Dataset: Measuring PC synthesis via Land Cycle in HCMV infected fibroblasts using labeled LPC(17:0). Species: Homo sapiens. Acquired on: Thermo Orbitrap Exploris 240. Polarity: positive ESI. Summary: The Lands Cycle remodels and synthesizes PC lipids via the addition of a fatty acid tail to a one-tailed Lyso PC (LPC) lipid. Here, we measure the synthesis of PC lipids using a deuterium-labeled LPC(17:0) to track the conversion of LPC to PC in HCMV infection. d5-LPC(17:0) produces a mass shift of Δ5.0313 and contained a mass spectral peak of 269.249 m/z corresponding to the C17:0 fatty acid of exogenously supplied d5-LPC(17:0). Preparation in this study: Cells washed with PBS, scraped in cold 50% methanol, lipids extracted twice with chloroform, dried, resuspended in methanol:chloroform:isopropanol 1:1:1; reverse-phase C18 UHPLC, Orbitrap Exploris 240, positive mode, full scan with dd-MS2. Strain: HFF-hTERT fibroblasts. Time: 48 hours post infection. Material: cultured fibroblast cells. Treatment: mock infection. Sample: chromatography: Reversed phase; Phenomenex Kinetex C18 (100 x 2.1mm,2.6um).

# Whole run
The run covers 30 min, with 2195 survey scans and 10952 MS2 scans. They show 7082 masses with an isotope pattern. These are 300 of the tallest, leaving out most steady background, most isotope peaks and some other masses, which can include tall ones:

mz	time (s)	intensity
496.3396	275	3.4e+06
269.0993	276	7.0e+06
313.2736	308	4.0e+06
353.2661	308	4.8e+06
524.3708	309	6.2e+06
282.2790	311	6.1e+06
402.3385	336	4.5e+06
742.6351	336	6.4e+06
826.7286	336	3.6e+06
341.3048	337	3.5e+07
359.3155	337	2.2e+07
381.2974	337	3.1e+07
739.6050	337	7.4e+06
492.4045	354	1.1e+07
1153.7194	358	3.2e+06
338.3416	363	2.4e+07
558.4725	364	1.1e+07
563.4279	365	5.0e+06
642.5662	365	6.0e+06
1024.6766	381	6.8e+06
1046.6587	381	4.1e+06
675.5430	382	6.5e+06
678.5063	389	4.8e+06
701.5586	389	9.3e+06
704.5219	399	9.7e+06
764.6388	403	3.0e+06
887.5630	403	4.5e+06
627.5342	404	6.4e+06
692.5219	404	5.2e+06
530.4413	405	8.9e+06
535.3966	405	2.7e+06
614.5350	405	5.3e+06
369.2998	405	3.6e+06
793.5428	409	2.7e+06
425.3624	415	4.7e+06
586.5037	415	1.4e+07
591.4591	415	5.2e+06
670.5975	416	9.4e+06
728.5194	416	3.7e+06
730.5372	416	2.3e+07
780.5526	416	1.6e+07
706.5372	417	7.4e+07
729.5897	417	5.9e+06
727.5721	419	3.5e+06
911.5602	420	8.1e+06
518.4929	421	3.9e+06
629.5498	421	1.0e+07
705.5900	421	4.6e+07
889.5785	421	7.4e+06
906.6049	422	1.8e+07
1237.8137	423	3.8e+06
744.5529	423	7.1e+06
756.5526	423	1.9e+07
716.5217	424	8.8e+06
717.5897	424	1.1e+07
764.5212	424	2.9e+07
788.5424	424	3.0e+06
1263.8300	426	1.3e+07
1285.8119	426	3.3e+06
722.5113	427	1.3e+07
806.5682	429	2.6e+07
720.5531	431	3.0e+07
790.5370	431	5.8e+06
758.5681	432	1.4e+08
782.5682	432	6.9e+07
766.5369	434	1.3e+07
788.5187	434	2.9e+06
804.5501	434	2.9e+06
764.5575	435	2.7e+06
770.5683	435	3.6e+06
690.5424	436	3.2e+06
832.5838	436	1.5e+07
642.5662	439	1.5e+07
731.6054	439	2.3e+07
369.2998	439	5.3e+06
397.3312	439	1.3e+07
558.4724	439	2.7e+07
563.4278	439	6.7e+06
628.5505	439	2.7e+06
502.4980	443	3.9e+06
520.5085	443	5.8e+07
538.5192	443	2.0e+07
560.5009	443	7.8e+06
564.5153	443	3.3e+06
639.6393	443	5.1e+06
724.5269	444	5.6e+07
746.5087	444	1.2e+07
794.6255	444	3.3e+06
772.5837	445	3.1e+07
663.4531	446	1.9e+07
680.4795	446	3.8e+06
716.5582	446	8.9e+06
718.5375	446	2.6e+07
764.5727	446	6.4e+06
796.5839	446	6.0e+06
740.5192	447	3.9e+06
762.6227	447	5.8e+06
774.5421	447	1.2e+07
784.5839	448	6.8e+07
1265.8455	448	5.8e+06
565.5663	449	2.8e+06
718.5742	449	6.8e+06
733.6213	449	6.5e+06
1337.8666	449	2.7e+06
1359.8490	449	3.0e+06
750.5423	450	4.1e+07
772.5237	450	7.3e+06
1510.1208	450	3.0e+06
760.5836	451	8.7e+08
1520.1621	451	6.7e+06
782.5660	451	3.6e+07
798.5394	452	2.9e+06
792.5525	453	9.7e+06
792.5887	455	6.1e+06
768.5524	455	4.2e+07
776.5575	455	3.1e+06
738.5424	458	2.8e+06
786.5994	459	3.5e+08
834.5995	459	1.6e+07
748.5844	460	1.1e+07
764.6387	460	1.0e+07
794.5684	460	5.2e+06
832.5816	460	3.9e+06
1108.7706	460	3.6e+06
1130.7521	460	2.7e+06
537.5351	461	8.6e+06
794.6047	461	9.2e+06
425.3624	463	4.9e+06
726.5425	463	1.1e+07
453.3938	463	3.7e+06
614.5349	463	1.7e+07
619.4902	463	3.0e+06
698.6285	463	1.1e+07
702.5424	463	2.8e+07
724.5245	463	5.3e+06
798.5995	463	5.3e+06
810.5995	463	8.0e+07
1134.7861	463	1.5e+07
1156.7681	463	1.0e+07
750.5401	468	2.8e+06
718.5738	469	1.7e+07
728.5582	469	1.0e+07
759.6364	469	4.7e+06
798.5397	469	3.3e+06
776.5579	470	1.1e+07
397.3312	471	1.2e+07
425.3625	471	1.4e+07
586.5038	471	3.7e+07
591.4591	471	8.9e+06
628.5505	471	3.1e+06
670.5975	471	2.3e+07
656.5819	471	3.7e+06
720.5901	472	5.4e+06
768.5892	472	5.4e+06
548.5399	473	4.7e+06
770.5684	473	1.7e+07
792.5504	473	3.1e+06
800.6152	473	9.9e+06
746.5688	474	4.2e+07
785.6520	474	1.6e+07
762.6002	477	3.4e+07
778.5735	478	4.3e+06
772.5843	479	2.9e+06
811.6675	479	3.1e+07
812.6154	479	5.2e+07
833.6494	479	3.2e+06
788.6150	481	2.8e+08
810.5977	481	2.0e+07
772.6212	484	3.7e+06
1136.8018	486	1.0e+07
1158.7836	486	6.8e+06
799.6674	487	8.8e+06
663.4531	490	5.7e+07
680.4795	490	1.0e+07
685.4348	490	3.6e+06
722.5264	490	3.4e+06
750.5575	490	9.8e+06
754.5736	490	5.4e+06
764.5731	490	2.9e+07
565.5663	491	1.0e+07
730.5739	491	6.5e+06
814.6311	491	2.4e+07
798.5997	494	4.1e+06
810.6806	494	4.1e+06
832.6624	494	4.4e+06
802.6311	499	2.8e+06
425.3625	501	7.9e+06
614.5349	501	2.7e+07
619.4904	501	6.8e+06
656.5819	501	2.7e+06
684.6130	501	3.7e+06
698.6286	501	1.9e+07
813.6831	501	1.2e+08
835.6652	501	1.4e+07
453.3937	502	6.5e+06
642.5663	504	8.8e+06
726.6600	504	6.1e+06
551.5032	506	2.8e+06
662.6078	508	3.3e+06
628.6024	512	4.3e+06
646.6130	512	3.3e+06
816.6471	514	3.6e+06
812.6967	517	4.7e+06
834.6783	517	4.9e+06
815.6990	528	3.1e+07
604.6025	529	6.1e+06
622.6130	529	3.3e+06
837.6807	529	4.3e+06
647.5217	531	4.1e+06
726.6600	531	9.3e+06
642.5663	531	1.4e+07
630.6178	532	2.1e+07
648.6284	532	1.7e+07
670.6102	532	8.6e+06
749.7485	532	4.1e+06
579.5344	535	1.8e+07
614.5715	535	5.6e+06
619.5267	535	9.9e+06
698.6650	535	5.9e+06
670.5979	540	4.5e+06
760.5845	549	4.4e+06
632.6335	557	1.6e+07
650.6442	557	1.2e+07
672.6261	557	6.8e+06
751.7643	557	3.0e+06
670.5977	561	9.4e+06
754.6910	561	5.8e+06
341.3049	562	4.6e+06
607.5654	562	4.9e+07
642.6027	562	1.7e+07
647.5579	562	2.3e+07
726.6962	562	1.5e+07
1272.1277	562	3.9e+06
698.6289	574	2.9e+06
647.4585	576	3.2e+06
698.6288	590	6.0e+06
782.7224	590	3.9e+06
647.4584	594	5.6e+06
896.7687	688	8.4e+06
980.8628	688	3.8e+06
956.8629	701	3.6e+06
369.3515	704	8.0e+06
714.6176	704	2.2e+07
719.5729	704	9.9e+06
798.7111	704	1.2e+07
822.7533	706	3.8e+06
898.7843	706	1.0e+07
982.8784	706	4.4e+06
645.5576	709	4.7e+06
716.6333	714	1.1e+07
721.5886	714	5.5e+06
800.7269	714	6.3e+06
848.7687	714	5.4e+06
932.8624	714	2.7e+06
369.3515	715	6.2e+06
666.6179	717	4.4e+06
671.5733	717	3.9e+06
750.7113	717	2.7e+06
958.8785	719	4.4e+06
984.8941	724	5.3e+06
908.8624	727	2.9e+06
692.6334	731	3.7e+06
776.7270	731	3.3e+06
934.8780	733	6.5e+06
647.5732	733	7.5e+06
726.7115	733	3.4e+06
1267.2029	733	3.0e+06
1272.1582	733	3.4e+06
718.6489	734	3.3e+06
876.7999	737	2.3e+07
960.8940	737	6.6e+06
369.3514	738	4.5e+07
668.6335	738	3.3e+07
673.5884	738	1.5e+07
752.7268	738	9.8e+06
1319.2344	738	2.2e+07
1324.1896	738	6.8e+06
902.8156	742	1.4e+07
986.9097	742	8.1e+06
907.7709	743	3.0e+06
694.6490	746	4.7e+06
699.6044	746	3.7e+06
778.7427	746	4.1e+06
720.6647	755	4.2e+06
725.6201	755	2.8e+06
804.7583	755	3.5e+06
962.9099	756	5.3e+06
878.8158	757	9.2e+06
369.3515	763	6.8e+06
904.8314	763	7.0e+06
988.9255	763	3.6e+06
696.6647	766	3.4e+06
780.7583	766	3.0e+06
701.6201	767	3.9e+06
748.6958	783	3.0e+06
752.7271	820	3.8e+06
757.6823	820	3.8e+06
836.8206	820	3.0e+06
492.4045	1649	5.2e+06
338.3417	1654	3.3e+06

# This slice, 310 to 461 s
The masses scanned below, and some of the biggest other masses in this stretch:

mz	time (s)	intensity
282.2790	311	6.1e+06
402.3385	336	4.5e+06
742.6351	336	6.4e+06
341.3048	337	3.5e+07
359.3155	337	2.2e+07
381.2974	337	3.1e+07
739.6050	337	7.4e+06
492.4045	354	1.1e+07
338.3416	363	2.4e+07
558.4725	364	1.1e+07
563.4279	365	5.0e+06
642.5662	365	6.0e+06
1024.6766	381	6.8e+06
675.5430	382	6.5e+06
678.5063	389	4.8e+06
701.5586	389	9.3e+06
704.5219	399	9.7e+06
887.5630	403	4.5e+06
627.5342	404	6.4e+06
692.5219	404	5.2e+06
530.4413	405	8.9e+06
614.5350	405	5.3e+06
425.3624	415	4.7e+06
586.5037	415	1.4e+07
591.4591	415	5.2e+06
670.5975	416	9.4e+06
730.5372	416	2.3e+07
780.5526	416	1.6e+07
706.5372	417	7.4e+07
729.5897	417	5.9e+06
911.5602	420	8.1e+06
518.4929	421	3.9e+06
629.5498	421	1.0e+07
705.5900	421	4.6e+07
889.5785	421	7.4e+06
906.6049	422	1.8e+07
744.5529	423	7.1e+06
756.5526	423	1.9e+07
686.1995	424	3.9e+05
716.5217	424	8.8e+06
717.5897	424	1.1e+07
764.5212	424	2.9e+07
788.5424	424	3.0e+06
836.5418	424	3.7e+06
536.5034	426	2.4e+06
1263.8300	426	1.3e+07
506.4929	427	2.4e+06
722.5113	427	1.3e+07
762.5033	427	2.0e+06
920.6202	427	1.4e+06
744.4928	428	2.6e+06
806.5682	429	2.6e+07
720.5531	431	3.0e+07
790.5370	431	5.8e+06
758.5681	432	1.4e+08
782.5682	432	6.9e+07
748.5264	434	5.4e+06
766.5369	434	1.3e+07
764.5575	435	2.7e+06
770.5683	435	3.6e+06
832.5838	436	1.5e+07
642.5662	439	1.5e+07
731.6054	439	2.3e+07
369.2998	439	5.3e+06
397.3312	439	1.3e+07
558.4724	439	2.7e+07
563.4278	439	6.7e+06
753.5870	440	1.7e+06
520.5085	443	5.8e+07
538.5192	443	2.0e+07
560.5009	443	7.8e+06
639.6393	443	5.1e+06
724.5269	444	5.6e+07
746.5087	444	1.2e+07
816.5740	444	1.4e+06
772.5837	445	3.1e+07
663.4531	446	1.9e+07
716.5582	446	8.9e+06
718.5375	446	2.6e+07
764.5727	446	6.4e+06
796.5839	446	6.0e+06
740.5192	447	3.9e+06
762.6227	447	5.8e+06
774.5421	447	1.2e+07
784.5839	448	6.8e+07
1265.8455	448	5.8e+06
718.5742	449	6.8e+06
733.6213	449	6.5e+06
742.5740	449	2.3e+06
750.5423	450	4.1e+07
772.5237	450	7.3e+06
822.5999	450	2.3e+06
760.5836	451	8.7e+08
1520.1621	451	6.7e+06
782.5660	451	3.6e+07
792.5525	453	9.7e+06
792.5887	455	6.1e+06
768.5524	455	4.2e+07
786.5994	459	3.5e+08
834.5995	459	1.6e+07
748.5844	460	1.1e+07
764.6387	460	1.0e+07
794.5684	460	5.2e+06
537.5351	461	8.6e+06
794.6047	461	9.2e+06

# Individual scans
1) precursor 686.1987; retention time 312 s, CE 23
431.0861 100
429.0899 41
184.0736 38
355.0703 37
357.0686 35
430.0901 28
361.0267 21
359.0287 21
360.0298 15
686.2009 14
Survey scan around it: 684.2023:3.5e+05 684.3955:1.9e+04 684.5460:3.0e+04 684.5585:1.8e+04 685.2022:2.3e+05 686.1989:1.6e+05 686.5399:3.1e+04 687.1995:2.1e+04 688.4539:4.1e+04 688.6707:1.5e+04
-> No annotation.

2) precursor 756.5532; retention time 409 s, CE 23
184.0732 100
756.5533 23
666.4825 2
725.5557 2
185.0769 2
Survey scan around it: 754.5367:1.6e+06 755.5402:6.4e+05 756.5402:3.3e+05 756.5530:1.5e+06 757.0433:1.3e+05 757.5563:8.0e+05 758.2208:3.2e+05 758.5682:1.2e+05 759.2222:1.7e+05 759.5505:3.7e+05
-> [M+H]+ of PC 34:3, C42H78NO8P. Estimated probability 0.96.
Assigned peaks:
- 184.0732 C5H15NO4P+
- 756.5533 C42H79NO8P+ precursor

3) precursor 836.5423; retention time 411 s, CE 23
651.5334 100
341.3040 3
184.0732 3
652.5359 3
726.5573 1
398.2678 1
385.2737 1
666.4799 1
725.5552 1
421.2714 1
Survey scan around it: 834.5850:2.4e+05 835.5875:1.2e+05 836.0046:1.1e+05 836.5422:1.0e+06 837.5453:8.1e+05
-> [M+H]+ of PS 40:6, C46H78NO10P (rule-based lipid annotation).

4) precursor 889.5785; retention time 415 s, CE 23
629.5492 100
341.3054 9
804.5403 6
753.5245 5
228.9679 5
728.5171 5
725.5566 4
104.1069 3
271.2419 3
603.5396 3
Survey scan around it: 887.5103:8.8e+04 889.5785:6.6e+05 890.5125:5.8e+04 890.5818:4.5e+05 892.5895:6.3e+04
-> [M+H]+ of PI 38:3, C47H85O13P. Estimated probability 0.95.
Assigned peaks:
- 341.3054 C21H41O3+
- 629.5492 C41H73O4+

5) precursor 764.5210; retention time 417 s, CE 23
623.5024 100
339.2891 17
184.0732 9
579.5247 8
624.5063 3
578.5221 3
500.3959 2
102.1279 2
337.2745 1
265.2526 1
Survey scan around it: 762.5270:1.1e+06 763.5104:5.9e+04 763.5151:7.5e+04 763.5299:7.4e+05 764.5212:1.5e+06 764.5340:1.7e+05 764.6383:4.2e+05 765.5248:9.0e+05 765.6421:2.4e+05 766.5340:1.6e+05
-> Composition C43H75NO8P+; not identified further. Estimated probability 0.98. Likely class: Glycerophospholipids.
Assigned peaks:
- 184.0732 C5H15NO4P+
- 339.2891 C21H39O3+
- 623.5024 C41H67O4+ (C2H8NO4P lost)

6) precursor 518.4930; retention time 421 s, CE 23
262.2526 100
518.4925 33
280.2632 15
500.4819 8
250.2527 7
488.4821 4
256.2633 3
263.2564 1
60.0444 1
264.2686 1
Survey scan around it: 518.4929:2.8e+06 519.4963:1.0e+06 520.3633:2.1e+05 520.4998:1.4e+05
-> Composition C34H64NO2+; not identified further. Estimated probability 1.00.
Assigned peaks:
- 250.2527 C17H32N+
- 262.2526 C18H32N+
- 280.2632 C18H34NO+
- 488.4821 C33H62NO+ (CH2O lost)
- 500.4819 C34H62NO+ (H2O lost)
- 518.4925 C34H64NO2+ precursor

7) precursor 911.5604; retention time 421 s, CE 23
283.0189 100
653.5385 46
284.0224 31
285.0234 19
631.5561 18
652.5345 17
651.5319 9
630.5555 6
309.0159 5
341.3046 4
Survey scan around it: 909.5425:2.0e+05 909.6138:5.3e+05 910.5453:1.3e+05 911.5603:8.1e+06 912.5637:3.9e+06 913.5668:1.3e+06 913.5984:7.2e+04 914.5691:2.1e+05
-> Appears at about the same time as scan 4, and together they fit one molecule, C47H85O13P, as [M+H]+ there and [M+Na]+ here. The ion is then C47H85NaO13P+.
Assigned peaks:
- 283.0189 C6H13NaO9P+

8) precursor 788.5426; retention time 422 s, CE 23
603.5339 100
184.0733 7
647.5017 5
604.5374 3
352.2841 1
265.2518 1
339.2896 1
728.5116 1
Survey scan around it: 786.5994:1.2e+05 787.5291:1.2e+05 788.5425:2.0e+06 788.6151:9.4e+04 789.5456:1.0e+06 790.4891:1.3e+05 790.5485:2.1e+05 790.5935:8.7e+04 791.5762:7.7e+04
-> Fragments are those of a phosphatidylserine. Mass fits PS 36:2, C42H78NO10P, as [M+H]+.
Assigned peaks:
- 603.5339 C39H71O4+ (C3H8NO6P lost)
- 647.5017 C36H72O7P+ (C6H7NO3 lost)

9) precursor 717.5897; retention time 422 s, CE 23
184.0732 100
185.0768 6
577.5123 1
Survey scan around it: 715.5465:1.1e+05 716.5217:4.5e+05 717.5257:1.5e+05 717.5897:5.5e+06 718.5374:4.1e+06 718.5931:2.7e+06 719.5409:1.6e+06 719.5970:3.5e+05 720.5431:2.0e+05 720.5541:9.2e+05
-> Ion C40H82N2O6P+, likely [M+H]+ of C40H81N2O6P; structure open. Estimated probability 0.95.
Assigned peaks:
- 184.0732 C5H15NO4P+

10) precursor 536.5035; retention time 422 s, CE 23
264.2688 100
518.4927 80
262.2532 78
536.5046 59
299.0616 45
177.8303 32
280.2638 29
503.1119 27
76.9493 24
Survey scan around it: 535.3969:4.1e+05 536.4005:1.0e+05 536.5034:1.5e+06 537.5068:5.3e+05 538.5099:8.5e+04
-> Ion C34H66NO3+, likely [M+H]+ of C34H65NO3; structure open. Estimated probability 0.96. Likely class: Sphingolipids.
Assigned peaks:
- 262.2532 C18H32N+
- 264.2688 C18H34N+
- 280.2638 C18H34NO+
- 518.4927 C34H64NO2+ (H2O lost)
- 536.5046 C34H66NO3+ precursor

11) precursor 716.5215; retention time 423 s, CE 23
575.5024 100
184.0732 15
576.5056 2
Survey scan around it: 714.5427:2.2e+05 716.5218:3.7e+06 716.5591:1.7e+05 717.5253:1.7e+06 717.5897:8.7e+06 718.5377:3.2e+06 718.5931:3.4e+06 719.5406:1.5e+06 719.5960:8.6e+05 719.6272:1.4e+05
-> Composition C39H75NO8P+; not identified further. Estimated probability 1.00. Likely class: Glycerophospholipids.
Assigned peaks:
- 184.0732 C5H15NO4P+
- 575.5024 C37H67O4+ (C2H8NO4P lost)

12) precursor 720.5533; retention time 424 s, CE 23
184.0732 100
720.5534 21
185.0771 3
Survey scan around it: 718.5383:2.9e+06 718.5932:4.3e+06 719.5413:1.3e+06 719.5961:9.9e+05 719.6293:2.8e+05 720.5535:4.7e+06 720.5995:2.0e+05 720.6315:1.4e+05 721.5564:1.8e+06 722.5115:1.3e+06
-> [M+H]+ of PC 31:0, C39H78NO8P. Estimated probability 0.99.
Assigned peaks:
- 184.0732 C5H15NO4P+
- 720.5534 C39H79NO8P+ precursor

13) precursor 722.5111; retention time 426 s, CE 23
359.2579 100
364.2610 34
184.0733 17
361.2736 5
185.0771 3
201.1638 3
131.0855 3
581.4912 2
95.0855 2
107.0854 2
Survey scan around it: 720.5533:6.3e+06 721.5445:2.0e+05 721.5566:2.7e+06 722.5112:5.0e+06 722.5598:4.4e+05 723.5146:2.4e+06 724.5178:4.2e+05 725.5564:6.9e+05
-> Composition C41H73NO7P+; not identified further. Estimated probability 1.00.
Assigned peaks:
- 184.0733 C5H15NO4P+
- 359.2579 C23H35O3+
- 361.2736 C23H37O3+
- 364.2610 C18H39NO4P+

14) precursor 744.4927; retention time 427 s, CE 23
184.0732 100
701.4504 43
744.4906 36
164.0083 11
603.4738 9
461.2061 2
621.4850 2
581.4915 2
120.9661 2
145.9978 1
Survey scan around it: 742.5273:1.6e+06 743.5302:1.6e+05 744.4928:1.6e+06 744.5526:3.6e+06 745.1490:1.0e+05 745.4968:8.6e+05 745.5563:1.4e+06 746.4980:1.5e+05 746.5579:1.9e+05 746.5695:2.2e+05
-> Composition C41H72NNaO7P+; not identified further. Estimated probability 0.96. Likely class: Glycerophospholipids.
Assigned peaks:
- 164.0083 C2H8NNaO4P+
- 603.4738 C39H64NaO3+ (C2H8NO4P lost)
- 701.4504 C39H67NaO7P+ (C2H5N lost)
- 744.4906 C41H72NNaO7P+ precursor

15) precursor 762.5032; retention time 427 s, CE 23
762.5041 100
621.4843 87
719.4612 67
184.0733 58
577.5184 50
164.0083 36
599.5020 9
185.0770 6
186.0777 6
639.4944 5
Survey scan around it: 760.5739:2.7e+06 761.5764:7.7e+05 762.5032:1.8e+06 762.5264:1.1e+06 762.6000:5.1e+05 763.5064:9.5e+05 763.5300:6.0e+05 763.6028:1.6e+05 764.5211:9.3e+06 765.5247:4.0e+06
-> Composition C41H74NNaO8P+; not identified further. Estimated probability 0.97. Likely class: Glycerophospholipids. This ion alone may not settle the call.
Assigned peaks:
- 164.0083 C2H8NNaO4P+
- 577.5184 C37H69O4+ (C4H5NNaO4P lost)
- 621.4843 C39H66NaO4+ (C2H8NO4P lost)
- 719.4612 C39H69NaO8P+ (C2H5N lost)
- 762.5041 C41H74NNaO8P+ precursor

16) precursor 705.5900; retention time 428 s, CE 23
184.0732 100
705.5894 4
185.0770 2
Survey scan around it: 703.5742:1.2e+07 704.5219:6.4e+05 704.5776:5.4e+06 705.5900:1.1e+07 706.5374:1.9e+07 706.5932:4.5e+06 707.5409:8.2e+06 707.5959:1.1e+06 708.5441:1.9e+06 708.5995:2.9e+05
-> Composition C39H82N2O6P+; not identified further. Estimated probability 1.00. Likely class: Sphingolipids.
Assigned peaks:
- 184.0732 C5H15NO4P+
- 705.5894 C39H82N2O6P+ precursor

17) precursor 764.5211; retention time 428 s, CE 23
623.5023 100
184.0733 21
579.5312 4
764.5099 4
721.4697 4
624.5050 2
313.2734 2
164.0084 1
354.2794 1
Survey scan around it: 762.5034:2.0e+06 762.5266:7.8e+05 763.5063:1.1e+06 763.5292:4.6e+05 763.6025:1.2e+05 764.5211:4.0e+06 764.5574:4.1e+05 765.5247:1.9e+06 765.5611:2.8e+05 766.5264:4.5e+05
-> Composition C43H75NO8P+; not identified further. Estimated probability 0.98. Likely class: Glycerophospholipids.
Assigned peaks:
- 184.0733 C5H15NO4P+
- 623.5023 C41H67O4+ (C2H8NO4P lost)

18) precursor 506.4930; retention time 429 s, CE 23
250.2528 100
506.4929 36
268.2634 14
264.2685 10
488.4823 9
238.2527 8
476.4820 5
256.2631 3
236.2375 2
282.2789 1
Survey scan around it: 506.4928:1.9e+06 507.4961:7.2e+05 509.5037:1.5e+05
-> Ion C33H64NO2+, likely [M+H-H2O]+ of C33H65NO3; structure open. Estimated probability 0.97. Likely class: Sphingolipids.
Assigned peaks:
- 238.2527 C16H32N+
- 250.2528 C17H32N+
- 264.2685 C18H34N+
- 268.2634 C17H34NO+
- 476.4820 C32H62NO+ (CH2O lost)
- 488.4823 C33H62NO+ (H2O lost)
- 506.4929 C33H64NO2+ precursor

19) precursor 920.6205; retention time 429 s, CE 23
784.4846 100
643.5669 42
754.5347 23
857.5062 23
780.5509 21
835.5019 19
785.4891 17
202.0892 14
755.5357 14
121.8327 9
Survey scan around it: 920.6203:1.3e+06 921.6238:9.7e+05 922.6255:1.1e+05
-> phosphatidylinositol; PI 39:3; C48H87O13P; [M+NH4]+.
Assigned peaks:
- 643.5669 C42H75O4+
- 755.5357 C46H76O6P+

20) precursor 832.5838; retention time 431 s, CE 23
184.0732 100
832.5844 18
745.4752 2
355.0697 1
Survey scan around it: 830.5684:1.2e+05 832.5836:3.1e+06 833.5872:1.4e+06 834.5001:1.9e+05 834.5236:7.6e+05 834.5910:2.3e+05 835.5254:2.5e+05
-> Ion C48H83NO8P+, likely [M+H]+ of C48H82NO8P; structure open. Estimated probability 0.98.
Assigned peaks:
- 184.0732 C5H15NO4P+
- 832.5844 C48H83NO8P+ precursor

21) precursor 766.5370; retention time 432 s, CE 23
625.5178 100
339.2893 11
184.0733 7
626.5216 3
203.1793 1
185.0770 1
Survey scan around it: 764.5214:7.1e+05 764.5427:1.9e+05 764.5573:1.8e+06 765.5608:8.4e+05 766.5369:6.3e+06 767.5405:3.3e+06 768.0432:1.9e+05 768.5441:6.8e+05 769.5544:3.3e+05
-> Composition C43H77NO8P+; not identified further. Estimated probability 1.00.
Assigned peaks:
- 184.0733 C5H15NO4P+
- 339.2893 C21H39O3+
- 625.5178 C41H69O4+ (C2H8NO4P lost)

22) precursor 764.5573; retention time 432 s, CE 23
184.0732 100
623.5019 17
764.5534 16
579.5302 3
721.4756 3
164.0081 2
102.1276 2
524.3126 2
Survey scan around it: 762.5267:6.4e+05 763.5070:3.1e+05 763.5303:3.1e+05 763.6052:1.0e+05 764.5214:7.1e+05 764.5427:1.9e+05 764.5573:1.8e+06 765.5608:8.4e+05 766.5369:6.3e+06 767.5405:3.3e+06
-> ether phosphatidylcholine; PC O-36:6; C44H78NO7P; [M+H]+.
Assigned peaks:
- 184.0732 C5H15NO4P+
- 764.5534 C44H79NO7P+ precursor

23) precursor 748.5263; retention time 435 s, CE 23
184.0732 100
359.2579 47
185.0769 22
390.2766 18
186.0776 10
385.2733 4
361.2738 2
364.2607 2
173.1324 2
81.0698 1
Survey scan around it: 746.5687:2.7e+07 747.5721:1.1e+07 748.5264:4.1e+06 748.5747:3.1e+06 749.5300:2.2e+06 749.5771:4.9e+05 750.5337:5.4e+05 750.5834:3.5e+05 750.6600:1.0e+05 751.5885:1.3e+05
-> Composition C43H75NO7P+; not identified further. Estimated probability 1.00. Likely class: Glycerophospholipids.
Assigned peaks:
- 184.0732 C5H15NO4P+
- 359.2579 C23H35O3+
- 390.2766 C20H41NO4P+

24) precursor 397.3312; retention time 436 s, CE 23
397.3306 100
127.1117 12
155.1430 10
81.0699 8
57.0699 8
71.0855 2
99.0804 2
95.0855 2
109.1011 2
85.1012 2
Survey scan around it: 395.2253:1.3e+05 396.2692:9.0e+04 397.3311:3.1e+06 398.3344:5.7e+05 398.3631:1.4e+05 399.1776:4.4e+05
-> Composition C24H45O4+; not identified further. Estimated probability 0.99. Likely class: Fatty Acyls. May be an in-source fragment.
Assigned peaks:
- 57.0699 C4H9+
- 71.0855 C5H11+
- 81.0699 C6H9+
- 85.1012 C6H13+
- 95.0855 C7H11+
- 99.0804 C6H11O+
- 109.1011 C8H13+
- 127.1117 C8H15O+
- 155.1430 C10H19O+
- 397.3306 C24H45O4+ precursor

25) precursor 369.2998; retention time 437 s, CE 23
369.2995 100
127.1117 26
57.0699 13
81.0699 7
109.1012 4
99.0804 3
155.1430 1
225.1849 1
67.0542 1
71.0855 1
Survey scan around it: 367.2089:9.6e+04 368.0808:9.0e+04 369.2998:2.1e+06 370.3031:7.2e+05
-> Composition C22H41O4+; not identified further. Estimated probability 1.00. Likely class: Fatty Acyls. May be an in-source fragment.
Assigned peaks:
- 57.0699 C4H9+
- 67.0542 C5H7+
- 81.0699 C6H9+
- 99.0804 C6H11O+
- 109.1012 C8H13+
- 127.1117 C8H15O+
- 155.1430 C10H19O+
- 225.1849 C14H25O2+ (C8H16O2 lost)
- 369.2995 C22H41O4+ precursor

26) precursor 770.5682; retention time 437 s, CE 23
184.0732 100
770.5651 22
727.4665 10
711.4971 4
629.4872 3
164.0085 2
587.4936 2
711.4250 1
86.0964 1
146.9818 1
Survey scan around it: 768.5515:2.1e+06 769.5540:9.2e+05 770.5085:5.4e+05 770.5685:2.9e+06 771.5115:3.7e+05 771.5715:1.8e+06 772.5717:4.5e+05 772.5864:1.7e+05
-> Ion C43H81NO8P+, likely [M+H]+ of C43H80NO8P; structure open. Estimated probability 0.94. Likely class: Glycerophospholipids.
Assigned peaks:
- 184.0732 C5H15NO4P+
- 770.5651 C43H81NO8P+ precursor

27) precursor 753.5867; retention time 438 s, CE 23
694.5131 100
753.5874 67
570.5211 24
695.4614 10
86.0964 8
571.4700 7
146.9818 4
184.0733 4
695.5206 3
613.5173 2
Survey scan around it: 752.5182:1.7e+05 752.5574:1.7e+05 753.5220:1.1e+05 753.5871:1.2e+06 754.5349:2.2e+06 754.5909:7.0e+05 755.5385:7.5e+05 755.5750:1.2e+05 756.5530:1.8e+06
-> Ion C41H83N2NaO6P+, likely [M+Na]+ of C41H83N2O6P; structure open. Estimated probability 0.97. Likely class: Sphingolipids.
Assigned peaks:
- 86.0964 C5H12N+
- 570.5211 C36H69NNaO2+ (C5H14NO4P lost)
- 694.5131 C38H74NNaO6P+ (C3H9N lost)
- 753.5874 C41H83N2NaO6P+ precursor

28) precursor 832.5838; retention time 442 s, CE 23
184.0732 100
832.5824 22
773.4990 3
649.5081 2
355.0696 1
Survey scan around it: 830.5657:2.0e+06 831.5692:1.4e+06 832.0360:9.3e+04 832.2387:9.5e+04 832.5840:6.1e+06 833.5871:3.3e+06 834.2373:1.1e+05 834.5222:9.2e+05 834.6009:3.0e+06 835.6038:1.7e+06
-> Ion C48H83NO8P+, likely [M+H]+ of C48H82NO8P; structure open. Estimated probability 0.91. Likely class: Glycerophospholipids.
Assigned peaks:
- 184.0732 C5H15NO4P+
- 832.5824 C48H83NO8P+ precursor

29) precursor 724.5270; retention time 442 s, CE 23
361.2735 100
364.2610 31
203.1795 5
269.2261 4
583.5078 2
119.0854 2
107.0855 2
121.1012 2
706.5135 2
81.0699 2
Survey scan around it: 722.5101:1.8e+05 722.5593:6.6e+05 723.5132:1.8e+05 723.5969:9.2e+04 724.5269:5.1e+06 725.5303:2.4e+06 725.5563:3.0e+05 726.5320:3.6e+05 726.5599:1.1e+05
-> Composition C41H75NO7P+; not identified further. Estimated probability 1.00.
Assigned peaks:
- 203.1795 C15H23+
- 269.2261 C20H29+
- 361.2735 C23H37O3+
- 364.2610 C18H39NO4P+

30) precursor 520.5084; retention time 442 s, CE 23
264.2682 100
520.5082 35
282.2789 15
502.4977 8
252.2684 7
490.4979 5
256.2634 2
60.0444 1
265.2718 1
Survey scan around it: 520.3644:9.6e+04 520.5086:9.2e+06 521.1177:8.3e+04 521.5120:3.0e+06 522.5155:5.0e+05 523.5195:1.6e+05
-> Composition C34H66NO2+; not identified further. Estimated probability 1.00.
Assigned peaks:
- 252.2684 C17H34N+
- 264.2682 C18H34N+
- 282.2789 C18H36NO+
- 490.4979 C33H64NO+ (CH2O lost)
- 502.4977 C34H64NO+ (H2O lost)
- 520.5082 C34H66NO2+ precursor

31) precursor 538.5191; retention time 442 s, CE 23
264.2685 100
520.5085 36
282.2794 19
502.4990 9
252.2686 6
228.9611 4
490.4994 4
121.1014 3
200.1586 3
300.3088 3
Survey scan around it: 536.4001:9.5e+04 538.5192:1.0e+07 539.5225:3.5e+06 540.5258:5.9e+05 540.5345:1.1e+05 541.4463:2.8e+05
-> ceramide; Cer 18:1;O2/16:0; C34H67NO3; [M+H]+. Double-bond positions are not determined.
Assigned peaks:
- 252.2686 C17H34N+
- 264.2685 C18H34N+
- 282.2794 C18H36NO+
- 502.4990 C34H64NO+ (2 H2O lost)
- 520.5085 C34H66NO2+ (H2O lost)

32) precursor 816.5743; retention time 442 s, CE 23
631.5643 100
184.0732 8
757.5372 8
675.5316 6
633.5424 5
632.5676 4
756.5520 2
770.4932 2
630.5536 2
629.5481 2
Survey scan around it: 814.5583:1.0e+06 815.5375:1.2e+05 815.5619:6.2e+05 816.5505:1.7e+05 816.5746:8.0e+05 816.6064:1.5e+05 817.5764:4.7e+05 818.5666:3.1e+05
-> Fragments are those of a phosphatidylserine. Mass fits PS 38:2, C44H82NO10P, as [M+H]+.
Assigned peaks:
- 631.5643 C41H75O4+ (C3H8NO6P lost)
- 675.5316 C38H76O7P+ (C6H7NO3 lost)
- 757.5372 C42H78O9P+ (C2H5NO lost)

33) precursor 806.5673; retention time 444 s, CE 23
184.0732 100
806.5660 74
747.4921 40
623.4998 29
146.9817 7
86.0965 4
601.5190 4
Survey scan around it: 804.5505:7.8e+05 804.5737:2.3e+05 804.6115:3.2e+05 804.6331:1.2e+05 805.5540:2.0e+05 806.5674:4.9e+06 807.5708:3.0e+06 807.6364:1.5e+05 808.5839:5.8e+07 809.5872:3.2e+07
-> Composition C44H82NNaO8P+; not identified further. Estimated probability 0.90. Likely class: Glycerophospholipids.
Assigned peaks:
- 86.0965 C5H12N+
- 146.9817 C2H5NaO4P+
- 601.5190 C39H69O4+
- 747.4921 C41H73NaO8P+ (C3H9N lost)
- 806.5660 C44H82NNaO8P+ precursor

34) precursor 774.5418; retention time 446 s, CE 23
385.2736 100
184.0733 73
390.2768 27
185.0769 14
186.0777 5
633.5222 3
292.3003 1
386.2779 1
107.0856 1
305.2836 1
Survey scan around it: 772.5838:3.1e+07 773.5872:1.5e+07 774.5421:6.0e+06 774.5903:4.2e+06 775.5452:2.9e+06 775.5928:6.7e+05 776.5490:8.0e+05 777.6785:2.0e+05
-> Composition C45H77NO7P+; not identified further. Estimated probability 0.99. Likely class: Glycerophospholipids.
Assigned peaks:
- 184.0733 C5H15NO4P+
- 385.2736 C25H37O3+
- 390.2768 C20H41NO4P+

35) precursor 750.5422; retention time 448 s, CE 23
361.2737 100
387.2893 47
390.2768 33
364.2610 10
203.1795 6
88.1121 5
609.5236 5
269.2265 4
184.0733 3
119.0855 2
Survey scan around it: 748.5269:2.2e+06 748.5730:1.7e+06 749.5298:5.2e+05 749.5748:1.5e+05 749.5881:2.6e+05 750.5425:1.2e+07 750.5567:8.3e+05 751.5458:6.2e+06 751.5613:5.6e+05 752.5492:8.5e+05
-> Composition C43H77NO7P+; not identified further. Estimated probability 0.99. Likely class: Glycerophospholipids.
Assigned peaks:
- 88.1121 C5H14N+
- 203.1795 C15H23+
- 269.2265 C20H29+
- 361.2737 C23H37O3+
- 364.2610 C18H39NO4P+
- 387.2893 C25H39O3+
- 390.2768 C20H41NO4P+
- 609.5236 C41H69O3+ (C2H8NO4P lost)

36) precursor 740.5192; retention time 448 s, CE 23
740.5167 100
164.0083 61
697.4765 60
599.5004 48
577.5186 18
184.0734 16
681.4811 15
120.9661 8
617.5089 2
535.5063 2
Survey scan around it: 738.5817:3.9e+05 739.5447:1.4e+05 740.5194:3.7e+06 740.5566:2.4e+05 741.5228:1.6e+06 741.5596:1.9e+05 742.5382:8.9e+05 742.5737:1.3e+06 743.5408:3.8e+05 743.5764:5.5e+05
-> Composition C39H76NNaO8P+; not identified further. Estimated probability 0.98. Likely class: Glycerophospholipids. This ion alone may not settle the call.
Assigned peaks:
- 164.0083 C2H8NNaO4P+
- 577.5186 C37H69O4+ (C2H7NNaO4P lost)
- 599.5004 C37H68NaO4+ (C2H8NO4P lost)
- 681.4811 C37H71NaO7P+ (C2H5NO lost)
- 697.4765 C37H71NaO8P+ (C2H5N lost)
- 740.5167 C39H76NNaO8P+ precursor

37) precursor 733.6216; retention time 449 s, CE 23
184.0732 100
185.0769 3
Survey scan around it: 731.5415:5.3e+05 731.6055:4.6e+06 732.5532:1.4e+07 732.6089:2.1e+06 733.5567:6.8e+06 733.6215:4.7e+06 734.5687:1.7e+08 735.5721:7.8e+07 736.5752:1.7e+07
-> Ion C41H86N2O6P+, likely [M+H]+ of C41H85N2O6P; structure open. Estimated probability 1.00.
Assigned peaks:
- 184.0732 C5H15NO4P+

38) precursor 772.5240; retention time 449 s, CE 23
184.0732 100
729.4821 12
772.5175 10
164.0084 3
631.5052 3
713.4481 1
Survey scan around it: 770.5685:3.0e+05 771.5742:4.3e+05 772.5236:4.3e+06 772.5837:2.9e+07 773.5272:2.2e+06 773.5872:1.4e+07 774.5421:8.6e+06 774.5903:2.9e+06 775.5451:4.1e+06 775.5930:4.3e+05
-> Composition C43H76NNaO7P+; not identified further. Estimated probability 0.98. Likely class: Glycerophospholipids. This ion alone may not settle the call.
Assigned peaks:
- 729.4821 C41H71NaO7P+ (C2H5N lost)
- 772.5175 C43H76NNaO7P+ precursor

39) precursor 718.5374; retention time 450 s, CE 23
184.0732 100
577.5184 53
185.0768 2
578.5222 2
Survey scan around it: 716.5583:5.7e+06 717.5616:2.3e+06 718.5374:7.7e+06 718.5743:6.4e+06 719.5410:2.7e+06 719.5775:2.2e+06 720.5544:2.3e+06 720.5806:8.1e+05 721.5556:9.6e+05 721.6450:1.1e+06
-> Composition C39H77NO8P+; not identified further. Estimated probability 1.00. Likely class: Glycerophospholipids.
Assigned peaks:
- 184.0732 C5H15NO4P+
- 577.5184 C37H69O4+ (C2H8NO4P lost)

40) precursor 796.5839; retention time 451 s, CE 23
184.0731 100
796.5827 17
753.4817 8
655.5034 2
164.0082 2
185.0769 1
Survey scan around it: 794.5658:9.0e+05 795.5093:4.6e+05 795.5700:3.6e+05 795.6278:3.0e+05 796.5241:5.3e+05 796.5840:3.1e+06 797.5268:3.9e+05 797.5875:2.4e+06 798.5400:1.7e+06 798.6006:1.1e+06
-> Composition C45H83NO8P+; not identified further. Estimated probability 0.95. Likely class: Glycerophospholipids.
Assigned peaks:
- 184.0731 C5H15NO4P+
- 796.5827 C45H83NO8P+ precursor

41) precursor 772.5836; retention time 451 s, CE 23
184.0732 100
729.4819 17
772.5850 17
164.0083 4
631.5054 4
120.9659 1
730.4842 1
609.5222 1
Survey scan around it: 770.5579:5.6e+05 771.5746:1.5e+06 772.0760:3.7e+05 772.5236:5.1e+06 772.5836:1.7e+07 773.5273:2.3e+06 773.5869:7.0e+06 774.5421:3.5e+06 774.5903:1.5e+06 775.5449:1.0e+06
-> Composition C43H83NO8P+; not identified further. Estimated probability 1.00. Likely class: Glycerophospholipids.
Assigned peaks:
- 184.0732 C5H15NO4P+
- 631.5054 C36H72O6P+ (C7H11NO2 lost)
- 772.5850 C43H83NO8P+ precursor

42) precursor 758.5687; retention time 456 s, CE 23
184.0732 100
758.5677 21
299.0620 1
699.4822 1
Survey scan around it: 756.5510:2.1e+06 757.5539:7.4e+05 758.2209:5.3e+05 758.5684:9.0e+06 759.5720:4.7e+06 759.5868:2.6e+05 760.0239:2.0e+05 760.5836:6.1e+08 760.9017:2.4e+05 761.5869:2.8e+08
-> Ion C42H81NO8P+, likely [M+H]+ of C42H80NO8P; structure open. Estimated probability 0.96. Likely class: Glycerophospholipids.
Assigned peaks:
- 184.0732 C5H15NO4P+
- 758.5677 C42H81NO8P+ precursor

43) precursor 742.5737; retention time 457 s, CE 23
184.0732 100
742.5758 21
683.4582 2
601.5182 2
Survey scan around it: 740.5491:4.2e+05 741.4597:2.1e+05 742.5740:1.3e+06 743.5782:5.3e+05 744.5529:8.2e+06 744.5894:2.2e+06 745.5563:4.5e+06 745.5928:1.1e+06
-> Ion C42H81NO7P+, likely [M+H]+ of C42H80NO7P; structure open. Estimated probability 0.96.
Assigned peaks:
- 184.0732 C5H15NO4P+
- 742.5758 C42H81NO7P+ precursor

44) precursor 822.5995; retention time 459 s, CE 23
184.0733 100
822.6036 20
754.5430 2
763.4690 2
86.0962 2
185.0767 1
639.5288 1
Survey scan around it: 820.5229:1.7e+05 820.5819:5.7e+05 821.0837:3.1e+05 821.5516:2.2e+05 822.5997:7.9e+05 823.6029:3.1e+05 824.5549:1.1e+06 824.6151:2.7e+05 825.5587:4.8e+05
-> Composition C47H85NO8P+; not identified further. Estimated probability 0.99. Likely class: Glycerophospholipids.
Assigned peaks:
- 184.0733 C5H15NO4P+
- 822.6036 C47H85NO8P+ precursor

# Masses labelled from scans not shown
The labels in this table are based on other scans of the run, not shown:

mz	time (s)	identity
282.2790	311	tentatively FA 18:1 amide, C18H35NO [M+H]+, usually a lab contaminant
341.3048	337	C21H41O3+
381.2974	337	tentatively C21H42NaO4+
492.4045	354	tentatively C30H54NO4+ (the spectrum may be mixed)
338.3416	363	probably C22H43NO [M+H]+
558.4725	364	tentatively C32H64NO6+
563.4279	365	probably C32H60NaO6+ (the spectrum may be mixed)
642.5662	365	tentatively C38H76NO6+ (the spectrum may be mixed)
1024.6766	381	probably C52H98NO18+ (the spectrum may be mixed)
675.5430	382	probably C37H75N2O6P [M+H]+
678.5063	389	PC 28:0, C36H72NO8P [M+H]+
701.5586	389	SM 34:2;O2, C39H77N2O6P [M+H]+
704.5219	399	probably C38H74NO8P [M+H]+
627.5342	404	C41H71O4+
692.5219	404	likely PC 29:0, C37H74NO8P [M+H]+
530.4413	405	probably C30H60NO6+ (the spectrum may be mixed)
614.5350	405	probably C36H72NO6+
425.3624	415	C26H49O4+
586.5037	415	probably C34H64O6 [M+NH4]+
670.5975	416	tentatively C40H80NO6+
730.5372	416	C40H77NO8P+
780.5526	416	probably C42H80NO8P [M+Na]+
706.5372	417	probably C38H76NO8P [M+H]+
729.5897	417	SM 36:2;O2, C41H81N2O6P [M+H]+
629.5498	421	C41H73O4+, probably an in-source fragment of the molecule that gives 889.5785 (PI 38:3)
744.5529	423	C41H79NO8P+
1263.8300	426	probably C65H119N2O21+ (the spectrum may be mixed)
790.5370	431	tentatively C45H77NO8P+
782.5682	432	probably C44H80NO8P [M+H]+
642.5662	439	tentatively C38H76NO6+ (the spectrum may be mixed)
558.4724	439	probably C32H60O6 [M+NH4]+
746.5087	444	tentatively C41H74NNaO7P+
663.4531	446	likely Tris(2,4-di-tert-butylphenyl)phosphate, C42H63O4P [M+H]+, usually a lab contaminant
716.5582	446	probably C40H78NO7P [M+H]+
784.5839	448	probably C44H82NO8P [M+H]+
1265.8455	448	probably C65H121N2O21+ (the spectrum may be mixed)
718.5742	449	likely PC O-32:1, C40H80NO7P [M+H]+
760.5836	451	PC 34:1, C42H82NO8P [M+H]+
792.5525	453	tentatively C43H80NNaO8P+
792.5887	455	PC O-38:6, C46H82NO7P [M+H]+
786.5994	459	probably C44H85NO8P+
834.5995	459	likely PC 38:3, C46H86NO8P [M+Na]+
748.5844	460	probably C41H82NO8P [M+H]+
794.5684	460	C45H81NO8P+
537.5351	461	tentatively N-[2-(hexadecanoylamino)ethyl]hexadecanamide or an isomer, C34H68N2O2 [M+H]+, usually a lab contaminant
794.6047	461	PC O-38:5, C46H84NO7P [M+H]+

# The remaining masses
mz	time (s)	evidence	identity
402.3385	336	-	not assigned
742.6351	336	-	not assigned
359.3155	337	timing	probably [M+H]+ of the molecule that gives 381.2974 (tentatively C21H42O4)
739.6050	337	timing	probably [2M+Na]+ of the molecule that gives 381.2974 (tentatively C21H42O4)
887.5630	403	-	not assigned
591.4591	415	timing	probably [M+Na]+ of the molecule that gives 586.5037 (C34H64O6)
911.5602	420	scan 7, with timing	probably [M+Na]+ of the molecule that gives 889.5785 (PI 38:3)
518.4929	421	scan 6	C34H64NO2+
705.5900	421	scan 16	C39H82N2O6P+
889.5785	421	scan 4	PI 38:3, C47H85O13P [M+H]+
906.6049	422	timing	probably [M+NH4]+ of the molecule that gives 889.5785 (PI 38:3)
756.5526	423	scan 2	PC 34:3, C42H78NO8P [M+H]+
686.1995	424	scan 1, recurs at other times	not assigned (perhaps background, or a peak's tail)
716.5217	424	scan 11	C39H75NO8P+
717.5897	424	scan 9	probably C40H81N2O6P [M+H]+
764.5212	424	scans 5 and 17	C43H75NO8P+
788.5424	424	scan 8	PS 36:2, C42H78NO10P [M+H]+
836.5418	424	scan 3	PS 40:6, C46H78NO10P [M+H]+
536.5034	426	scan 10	probably C34H65NO3 [M+H]+
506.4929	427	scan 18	probably C33H65NO3 [M+H-H2O]+
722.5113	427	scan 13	C41H73NO7P+
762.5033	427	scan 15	probably C41H74NNaO8P+
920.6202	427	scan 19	PI 39:3, C48H87O13P [M+NH4]+
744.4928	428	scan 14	C41H72NNaO7P+
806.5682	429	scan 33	C44H82NNaO8P+
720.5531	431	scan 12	PC 31:0, C39H78NO8P [M+H]+
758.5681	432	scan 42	probably C42H80NO8P [M+H]+
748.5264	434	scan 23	C43H75NO7P+
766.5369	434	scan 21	C43H77NO8P+
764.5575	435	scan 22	PC O-36:6, C44H78NO7P [M+H]+
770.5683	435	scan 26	probably C43H80NO8P [M+H]+
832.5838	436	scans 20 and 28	probably C48H82NO8P [M+H]+
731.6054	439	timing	probably [M+H]+ of the molecule that gives 753.5870 (C41H83N2O6P)
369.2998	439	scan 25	C22H41O4+
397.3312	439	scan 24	C24H45O4+
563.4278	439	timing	probably [M+Na]+ of the molecule that gives 558.4724 (C32H60O6)
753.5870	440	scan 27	probably C41H83N2O6P [M+Na]+
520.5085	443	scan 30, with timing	probably [M+H-H2O]+ of the molecule that gives 538.5192 (Cer 18:1;O2/16:0)
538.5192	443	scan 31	Cer 18:1;O2/16:0, C34H67NO3 [M+H]+
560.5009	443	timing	probably [M+Na]+ of the molecule that gives 538.5192 (Cer 18:1;O2/16:0)
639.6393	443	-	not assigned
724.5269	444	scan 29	C41H75NO7P+
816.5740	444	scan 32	PS 38:2, C44H82NO10P [M+H]+
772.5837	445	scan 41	C43H83NO8P+
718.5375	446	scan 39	C39H77NO8P+
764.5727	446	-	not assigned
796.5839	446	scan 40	C45H83NO8P+
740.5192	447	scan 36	probably C39H76NNaO8P+
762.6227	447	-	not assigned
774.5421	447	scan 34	C45H77NO7P+
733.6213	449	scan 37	probably C41H85N2O6P [M+H]+
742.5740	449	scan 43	probably C42H80NO7P [M+H]+
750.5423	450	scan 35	C43H77NO7P+
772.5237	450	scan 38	probably C43H76NNaO7P+
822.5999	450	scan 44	C47H85NO8P+
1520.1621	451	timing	probably [2M+H]+ of the molecule that gives 760.5836 (PC 34:1)
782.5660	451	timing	probably [M+Na]+ of the molecule that gives 760.5836 (PC 34:1)
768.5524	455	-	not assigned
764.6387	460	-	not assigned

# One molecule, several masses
- At 337 s, 3 masses probably come from one molecule, C21H42O4: 381.2974 [M+Na]+, 359.3155 [M+H]+ and 739.6050 [2M+Na]+.
- At 415 s, 2 masses probably come from one molecule, C34H64O6: 586.5037 [M+NH4]+ and 591.4591 [M+Na]+.
- At 421 s, 4 masses probably come from one molecule, PI 38:3 (C47H85O13P): 889.5785 [M+H]+, 911.5602 [M+Na]+, 906.6049 [M+NH4]+ and 629.5498 fragment.
- At 439 s, 2 masses probably come from one molecule, C32H60O6: 558.4724 [M+NH4]+ and 563.4278 [M+Na]+.
- At 440 s, 2 masses probably come from one molecule, C41H83N2O6P: 753.5870 [M+Na]+ and 731.6054 [M+H]+.
- At 443 s, 3 masses probably come from one molecule, Cer 18:1;O2/16:0 (C34H67NO3): 538.5192 [M+H]+, 560.5009 [M+Na]+ and 520.5085 [M+H-H2O]+.
- At 451 s, 3 masses probably come from one molecule, PC 34:1 (C42H82NO8P): 760.5836 [M+H]+, 782.5660 [M+Na]+ and 1520.1621 [2M+H]+.